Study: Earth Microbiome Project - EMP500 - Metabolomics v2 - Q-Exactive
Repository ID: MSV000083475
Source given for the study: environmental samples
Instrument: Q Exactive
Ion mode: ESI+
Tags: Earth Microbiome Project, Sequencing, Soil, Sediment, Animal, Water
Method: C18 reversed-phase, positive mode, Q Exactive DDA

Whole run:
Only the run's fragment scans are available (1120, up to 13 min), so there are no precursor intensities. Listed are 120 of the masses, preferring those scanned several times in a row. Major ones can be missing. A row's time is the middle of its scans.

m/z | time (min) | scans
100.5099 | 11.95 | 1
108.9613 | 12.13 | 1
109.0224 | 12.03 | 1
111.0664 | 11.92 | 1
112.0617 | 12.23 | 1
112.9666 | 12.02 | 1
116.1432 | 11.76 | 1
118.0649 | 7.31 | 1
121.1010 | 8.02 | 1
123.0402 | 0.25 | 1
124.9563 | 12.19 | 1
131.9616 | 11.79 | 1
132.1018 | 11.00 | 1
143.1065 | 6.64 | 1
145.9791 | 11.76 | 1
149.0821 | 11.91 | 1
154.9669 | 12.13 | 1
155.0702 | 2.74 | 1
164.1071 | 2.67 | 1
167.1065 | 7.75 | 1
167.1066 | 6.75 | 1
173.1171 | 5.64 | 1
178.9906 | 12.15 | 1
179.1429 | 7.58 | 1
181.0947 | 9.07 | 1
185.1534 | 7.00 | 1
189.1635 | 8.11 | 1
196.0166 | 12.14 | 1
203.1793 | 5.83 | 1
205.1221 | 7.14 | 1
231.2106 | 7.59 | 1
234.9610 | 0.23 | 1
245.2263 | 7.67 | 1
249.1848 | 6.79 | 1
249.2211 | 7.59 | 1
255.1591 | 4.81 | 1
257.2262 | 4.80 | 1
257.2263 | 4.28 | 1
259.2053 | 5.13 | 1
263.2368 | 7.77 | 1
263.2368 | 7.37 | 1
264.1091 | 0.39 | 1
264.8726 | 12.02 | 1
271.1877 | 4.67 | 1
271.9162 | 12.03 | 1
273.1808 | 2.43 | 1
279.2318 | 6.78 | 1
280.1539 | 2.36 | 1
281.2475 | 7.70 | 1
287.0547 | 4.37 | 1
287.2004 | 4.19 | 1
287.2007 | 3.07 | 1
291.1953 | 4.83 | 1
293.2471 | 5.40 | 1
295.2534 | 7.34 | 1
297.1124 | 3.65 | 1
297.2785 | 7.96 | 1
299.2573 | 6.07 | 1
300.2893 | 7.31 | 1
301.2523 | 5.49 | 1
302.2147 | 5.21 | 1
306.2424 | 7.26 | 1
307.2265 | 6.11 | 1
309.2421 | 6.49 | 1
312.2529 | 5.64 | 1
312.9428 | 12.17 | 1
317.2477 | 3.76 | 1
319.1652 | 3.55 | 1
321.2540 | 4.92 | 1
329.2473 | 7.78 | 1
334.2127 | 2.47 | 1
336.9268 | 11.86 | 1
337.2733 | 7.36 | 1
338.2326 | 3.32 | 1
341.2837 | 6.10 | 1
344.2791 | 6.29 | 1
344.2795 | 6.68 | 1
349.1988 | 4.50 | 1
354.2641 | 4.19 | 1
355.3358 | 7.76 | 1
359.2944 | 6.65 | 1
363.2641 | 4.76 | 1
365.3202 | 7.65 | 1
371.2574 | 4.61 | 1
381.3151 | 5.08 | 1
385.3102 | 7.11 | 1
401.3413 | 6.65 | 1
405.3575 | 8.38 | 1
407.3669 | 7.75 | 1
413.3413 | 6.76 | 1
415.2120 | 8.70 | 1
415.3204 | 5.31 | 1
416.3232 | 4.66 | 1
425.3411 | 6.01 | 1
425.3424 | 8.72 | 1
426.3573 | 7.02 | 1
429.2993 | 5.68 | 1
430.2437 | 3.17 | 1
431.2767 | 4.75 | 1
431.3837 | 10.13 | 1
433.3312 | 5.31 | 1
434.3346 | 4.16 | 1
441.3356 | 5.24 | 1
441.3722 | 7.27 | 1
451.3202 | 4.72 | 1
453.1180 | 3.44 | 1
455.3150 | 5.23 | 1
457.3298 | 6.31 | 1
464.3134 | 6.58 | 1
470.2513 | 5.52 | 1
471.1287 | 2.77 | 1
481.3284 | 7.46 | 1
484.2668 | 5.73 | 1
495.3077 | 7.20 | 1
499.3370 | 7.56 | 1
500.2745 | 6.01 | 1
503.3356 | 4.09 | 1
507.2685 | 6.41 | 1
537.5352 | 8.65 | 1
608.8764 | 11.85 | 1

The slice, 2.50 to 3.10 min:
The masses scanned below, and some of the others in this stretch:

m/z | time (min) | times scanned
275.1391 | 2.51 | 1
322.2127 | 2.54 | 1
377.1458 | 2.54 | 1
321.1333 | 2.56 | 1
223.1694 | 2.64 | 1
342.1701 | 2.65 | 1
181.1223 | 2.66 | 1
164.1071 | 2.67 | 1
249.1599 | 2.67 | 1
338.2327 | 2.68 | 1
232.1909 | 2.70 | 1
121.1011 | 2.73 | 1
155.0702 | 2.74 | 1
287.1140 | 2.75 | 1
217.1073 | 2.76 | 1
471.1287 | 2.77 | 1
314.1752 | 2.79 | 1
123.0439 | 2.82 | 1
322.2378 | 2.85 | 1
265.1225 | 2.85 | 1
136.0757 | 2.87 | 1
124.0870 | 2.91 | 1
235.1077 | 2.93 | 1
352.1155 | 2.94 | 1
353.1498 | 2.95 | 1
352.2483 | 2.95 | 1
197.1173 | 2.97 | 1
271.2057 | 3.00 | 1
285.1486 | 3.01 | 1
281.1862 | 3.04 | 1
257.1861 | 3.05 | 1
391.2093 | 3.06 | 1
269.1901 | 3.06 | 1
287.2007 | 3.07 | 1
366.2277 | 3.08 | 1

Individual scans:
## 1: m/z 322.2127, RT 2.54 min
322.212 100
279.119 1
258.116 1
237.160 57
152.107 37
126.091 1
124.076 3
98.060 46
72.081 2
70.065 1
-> Ion C17H28N3O3+, likely [M+H]+ of C17H27N3O3; structure open. Estimated probability 0.73.

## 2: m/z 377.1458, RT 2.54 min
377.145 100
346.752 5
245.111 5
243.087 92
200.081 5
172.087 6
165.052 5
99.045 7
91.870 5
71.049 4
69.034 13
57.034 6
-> Peaks explained: 243.087 C12H11N4O2+, 69.034 C4H5O+. C17H20N4O6, seen as [M+H]+. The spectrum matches Riboflavin, C(O)(C(O)CO)C(O)Cn1c2nc(=O)[nH]c(=O)c-2nc2cc(C)c(C)cc21 (MSI level 2).

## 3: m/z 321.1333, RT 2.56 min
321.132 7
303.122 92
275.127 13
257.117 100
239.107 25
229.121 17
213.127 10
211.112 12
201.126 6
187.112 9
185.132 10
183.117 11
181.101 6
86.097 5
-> Ion C17H21O6+, likely [M+H]+ of C17H20O6; structure open. Estimated probability 0.97.
Candidates for C17H20O6 [M+H]+, with the chance of each: CC12C(=O)OC3CC4=C(O)C(=O)CCC4C4(CCC1(O)OC4)C32 (7%) | CCC1OC(=O)C2=C1CC1OC(=O)C3(C)C(O)C4OC4C2(C)C13 (4%) | other (89%)

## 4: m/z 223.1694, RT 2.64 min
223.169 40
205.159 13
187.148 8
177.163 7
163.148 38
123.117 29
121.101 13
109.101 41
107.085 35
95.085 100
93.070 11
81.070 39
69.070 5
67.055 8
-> Ion formula C14H23O2+; adduct and structure open. Estimated probability 1.00.

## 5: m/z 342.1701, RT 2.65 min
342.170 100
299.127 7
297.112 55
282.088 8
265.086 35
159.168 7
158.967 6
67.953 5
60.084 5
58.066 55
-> Mass differences fit C2H7N to 297.112. Fragments: 299.127 C18H19O4+, 297.112 C18H17O4+, 265.086 C17H13O3+, 58.066 C3H8N+. Ion formula C20H24NO4+; adduct and structure open. Estimated probability 1.00.

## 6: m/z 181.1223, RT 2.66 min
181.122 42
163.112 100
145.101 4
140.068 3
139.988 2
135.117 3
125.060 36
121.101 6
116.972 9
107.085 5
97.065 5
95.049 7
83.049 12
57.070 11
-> Assigned ions: 163.112 C11H15O+, 125.060 C7H9O2+. Ion C11H17O2+, likely [M+H]+ of C11H16O2; structure open. Estimated probability 0.95.
Candidates for C11H16O2 [M+H]+, with the chance of each: 3-methyl-1-(7-oxabicyclo[2.2.1]heptan-2-yl)but-2-en-1-one, CC(C)=CC(=O)C1CC2CCC1O2 (9%) | 2,2-dimethyl-5,6,7,8-tetrahydro-3H-chromen-4-one, CC1(C)CC(=O)C2=C(CCCC2)O1 (6%) | CC(C)=CC(=O)CC1CCCC1=O (in silico) (3%) | other (82%)

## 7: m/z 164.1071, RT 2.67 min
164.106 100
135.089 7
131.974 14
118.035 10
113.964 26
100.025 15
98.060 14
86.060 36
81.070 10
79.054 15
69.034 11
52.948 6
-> Ion formula C10H14NO+; adduct and structure open. Estimated probability 0.99.

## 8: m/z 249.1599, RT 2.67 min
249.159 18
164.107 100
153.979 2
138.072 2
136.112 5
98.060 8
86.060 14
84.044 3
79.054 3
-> Ion C14H21N2O2+, likely [M+H]+ of C14H20N2O2; structure open. Estimated probability 0.84.

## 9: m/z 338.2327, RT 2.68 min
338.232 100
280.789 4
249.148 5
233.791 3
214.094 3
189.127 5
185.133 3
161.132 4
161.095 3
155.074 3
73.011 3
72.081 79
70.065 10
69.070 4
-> Ion C19H32NO4+, likely [M+H]+ of C19H31NO4; structure open. Estimated probability 0.83.

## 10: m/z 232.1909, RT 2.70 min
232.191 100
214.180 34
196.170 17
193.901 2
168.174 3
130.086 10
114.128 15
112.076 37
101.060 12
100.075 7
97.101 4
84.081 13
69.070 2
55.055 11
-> Ion C12H26NO3+, likely [M+H]+ of C12H25NO3; structure open. Estimated probability 0.99.

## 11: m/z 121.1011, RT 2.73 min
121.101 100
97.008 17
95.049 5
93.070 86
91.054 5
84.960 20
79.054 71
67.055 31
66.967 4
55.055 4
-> Fragment formulas: 93.070 C7H9+, 79.054 C6H7+. Ion formula C9H13+; adduct and structure open. Estimated probability 1.00.

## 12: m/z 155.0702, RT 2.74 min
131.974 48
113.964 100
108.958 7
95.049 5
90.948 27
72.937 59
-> Ion formula C8H11O3+; adduct and structure open. Possibly formed in the source. Much of the strong signal is not assigned to this ion.

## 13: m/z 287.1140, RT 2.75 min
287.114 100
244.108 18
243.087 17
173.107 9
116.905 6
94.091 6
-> Mass differences fit HNCO to 244.108. Peaks explained: 244.108 C13H14N3O2+, 243.087 C12H11N4O2+, 173.107 C11H13N2+. [M+H]+ of C14H14N4O3; best candidate, uncertain: 10-(2-hydroxyethyl)-7,8-dimethylbenzo[g]pteridine-2,4-dione, Cc1cc2nc3c(=O)[nH]c(=O)nc-3n(CCO)c2cc1C. Estimated probability 0.66.
Candidates for C14H14N4O3 [M+H]+, with the chance of each: 10-(2-hydroxyethyl)-7,8-dimethylbenzo[g]pteridine-2,4-dione, Cc1cc2nc3c(=O)[nH]c(=O)nc-3n(CCO)c2cc1C (66%) | other (34%)

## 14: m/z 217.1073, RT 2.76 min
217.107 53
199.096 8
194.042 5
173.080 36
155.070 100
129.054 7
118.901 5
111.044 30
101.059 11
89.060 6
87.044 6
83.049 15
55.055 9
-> [M+H]+ of C10H16O5; best candidate, uncertain: Lactone G (AA-DEG), O=C1CCCCC(=O)OCCOCCO1. Estimated probability 0.61.
Candidates for C10H16O5 [M+H]+, with the chance of each: Lactone G (AA-DEG), O=C1CCCCC(=O)OCCOCCO1 (61%) | other (39%)

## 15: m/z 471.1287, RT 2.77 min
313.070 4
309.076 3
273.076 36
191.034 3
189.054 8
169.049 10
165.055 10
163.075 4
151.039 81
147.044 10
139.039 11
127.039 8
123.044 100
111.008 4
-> Best ion formula, uncertain: C24H23O10+. Estimated probability 0.82.

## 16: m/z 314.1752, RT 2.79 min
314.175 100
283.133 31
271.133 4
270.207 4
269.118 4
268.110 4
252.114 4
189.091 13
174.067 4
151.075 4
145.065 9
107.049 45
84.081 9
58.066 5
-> [M+H]+ of Armepavine (C19H23NO3); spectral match. COc1cc2c(cc1OC)C(Cc1ccc(O)cc1)N(C)CC2

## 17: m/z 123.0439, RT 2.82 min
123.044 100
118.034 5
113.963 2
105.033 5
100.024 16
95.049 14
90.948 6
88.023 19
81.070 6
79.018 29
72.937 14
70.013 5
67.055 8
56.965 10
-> Mass differences fit H2O to 105.033, CO to 95.049. Ion C7H7O2+, likely [M+H]+ of C7H6O2; structure open.

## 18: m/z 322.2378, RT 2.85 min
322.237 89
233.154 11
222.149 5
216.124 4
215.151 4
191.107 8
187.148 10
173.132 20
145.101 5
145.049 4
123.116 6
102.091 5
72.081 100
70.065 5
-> Peaks explained: 233.154 C15H21O2+, 191.107 C12H15O2+, 187.148 C14H19+, 173.132 C13H17+, 123.116 C9H15+, 72.081 C4H10N+. Ion formula C19H32NO3+; adduct and structure open. Estimated probability 0.95.
Candidates for C19H31NO3 [M+H]+, with the chance of each: COCCCNCC1C(=O)OC2CC3(C)CCCC(C)=C3CC21 (11%) | CCC(CO)NCC1C(=O)OC2CC3(C)CCCC(C)=C3CC21 (6%) | other (83%)

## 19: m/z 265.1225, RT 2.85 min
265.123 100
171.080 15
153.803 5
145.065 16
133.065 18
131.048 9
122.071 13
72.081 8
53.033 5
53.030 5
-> Ion formula C18H17O2+; adduct and structure open. Estimated probability 1.00.

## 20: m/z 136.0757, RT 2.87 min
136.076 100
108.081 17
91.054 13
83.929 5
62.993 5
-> Ion formula C8H10NO+; adduct and structure open. Estimated probability 0.99.

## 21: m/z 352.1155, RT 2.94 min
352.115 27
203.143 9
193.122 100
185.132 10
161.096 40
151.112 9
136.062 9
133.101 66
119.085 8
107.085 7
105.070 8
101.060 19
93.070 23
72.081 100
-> By mass alone: 136.062 C5H6N5+, 133.101 C10H13+, 101.060 C5H9O2+, 93.070 C7H9+, 72.081 C4H10N+. Tentative formulas, best first: C18H19NNaO5+, score 0.11.

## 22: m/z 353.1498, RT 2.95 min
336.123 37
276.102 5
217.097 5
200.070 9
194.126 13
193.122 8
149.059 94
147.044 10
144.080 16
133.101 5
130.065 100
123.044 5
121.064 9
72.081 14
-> Fragments: 336.123 C20H18NO4+, 149.059 C9H9O2+, 130.065 C9H8N+. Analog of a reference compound (O=C(O)C(Cc1c[nH]c2ccccc12)NCC=Cc1ccccc1); mass difference +31.9898, +O2. So [M+H]+ of C20H20N2O4. Probably two more oxygens; the site is not known. Treat the relationship as a lead only.

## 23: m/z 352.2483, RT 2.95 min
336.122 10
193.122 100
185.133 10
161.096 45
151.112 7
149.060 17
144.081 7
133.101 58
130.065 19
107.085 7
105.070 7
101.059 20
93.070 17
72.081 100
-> Best ion formula, uncertain: C20H34NO4+. Estimated probability 0.79.

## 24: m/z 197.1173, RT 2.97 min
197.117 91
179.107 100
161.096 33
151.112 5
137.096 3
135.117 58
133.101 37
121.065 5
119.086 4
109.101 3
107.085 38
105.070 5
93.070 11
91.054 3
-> Fragment formulas: 179.107 C11H15O2+, 133.101 C10H13+, 107.085 C8H11+. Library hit: Loliolide; C11H16O3; [M+H]+; CC1(C)CC(O)CC2(C)OC(=O)C=C12.

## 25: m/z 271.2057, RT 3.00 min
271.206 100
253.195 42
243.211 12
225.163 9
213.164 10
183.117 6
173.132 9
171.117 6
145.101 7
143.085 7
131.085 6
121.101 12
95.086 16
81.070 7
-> Ion formula C19H27O+; adduct and structure open. Estimated probability 1.00.

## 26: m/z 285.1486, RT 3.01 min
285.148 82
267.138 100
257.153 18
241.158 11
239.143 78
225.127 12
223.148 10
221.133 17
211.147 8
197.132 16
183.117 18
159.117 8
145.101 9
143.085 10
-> Ion formula C18H21O3+; adduct and structure open. Estimated probability 1.00.

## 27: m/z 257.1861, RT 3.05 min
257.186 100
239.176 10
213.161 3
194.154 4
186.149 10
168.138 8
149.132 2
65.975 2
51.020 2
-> Ion formula C13H25N2O3+; adduct and structure open. Estimated probability 0.91.

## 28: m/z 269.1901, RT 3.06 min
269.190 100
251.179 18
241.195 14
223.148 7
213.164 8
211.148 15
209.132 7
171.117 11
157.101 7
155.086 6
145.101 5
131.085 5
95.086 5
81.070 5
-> Ion formula C19H25O+; adduct and structure open. Estimated probability 1.00.

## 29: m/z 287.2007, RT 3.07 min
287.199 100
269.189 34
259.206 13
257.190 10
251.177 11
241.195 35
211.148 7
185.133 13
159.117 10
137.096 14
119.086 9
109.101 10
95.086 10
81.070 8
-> Assigned ions: 269.189 C19H25O+, 241.195 C18H25+, 137.096 C9H13O+. Ion formula C19H27O2+; adduct and structure open. Estimated probability 0.99.

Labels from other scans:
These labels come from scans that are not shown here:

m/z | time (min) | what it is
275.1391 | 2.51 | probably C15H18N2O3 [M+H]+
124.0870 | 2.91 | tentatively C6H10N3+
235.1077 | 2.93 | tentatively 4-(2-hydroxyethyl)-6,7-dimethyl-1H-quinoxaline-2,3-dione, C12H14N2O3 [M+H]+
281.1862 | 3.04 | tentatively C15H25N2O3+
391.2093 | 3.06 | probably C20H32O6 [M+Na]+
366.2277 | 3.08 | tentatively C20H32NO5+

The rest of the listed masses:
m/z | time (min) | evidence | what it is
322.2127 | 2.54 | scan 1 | probably C17H27N3O3 [M+H]+
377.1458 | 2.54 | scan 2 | putatively Riboflavin, C17H20N4O6 [M+H]+
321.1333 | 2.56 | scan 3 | probably C17H20O6 [M+H]+
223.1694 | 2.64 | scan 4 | C14H23O2+
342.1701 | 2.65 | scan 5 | C20H24NO4+
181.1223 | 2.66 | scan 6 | probably C11H16O2 [M+H]+
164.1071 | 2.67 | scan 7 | C10H14NO+
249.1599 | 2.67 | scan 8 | probably C14H20N2O2 [M+H]+
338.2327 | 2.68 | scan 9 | probably C19H31NO4 [M+H]+
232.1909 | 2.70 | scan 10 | probably C12H25NO3 [M+H]+
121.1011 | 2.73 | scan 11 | C9H13+
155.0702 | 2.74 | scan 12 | probably C8H11O3+ (the spectrum may be mixed)
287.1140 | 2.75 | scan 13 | tentatively 10-(2-hydroxyethyl)-7,8-dimethylbenzo[g]pteridine-2,4-dione, C14H14N4O3 [M+H]+
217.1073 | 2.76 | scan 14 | tentatively Lactone G (AA-DEG), C10H16O5 [M+H]+, usually a lab contaminant
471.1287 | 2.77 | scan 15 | tentatively C24H23O10+
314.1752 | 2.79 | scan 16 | putatively Armepavine, C19H23NO3 [M+H]+
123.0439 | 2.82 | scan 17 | probably C7H6O2 [M+H]+
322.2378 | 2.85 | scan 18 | C19H32NO3+
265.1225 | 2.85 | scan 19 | C18H17O2+
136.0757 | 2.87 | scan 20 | C8H10NO+
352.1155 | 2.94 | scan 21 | unknown
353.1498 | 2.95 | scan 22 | probably C20H20N2O4 [M+H]+
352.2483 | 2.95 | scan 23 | tentatively C20H34NO4+
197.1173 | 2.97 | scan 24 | putatively Loliolide, C11H16O3 [M+H]+
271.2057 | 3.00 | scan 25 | C19H27O+
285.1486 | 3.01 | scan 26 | C18H21O3+
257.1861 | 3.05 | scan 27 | C13H25N2O3+
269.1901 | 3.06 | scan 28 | C19H25O+
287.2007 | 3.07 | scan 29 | C19H27O2+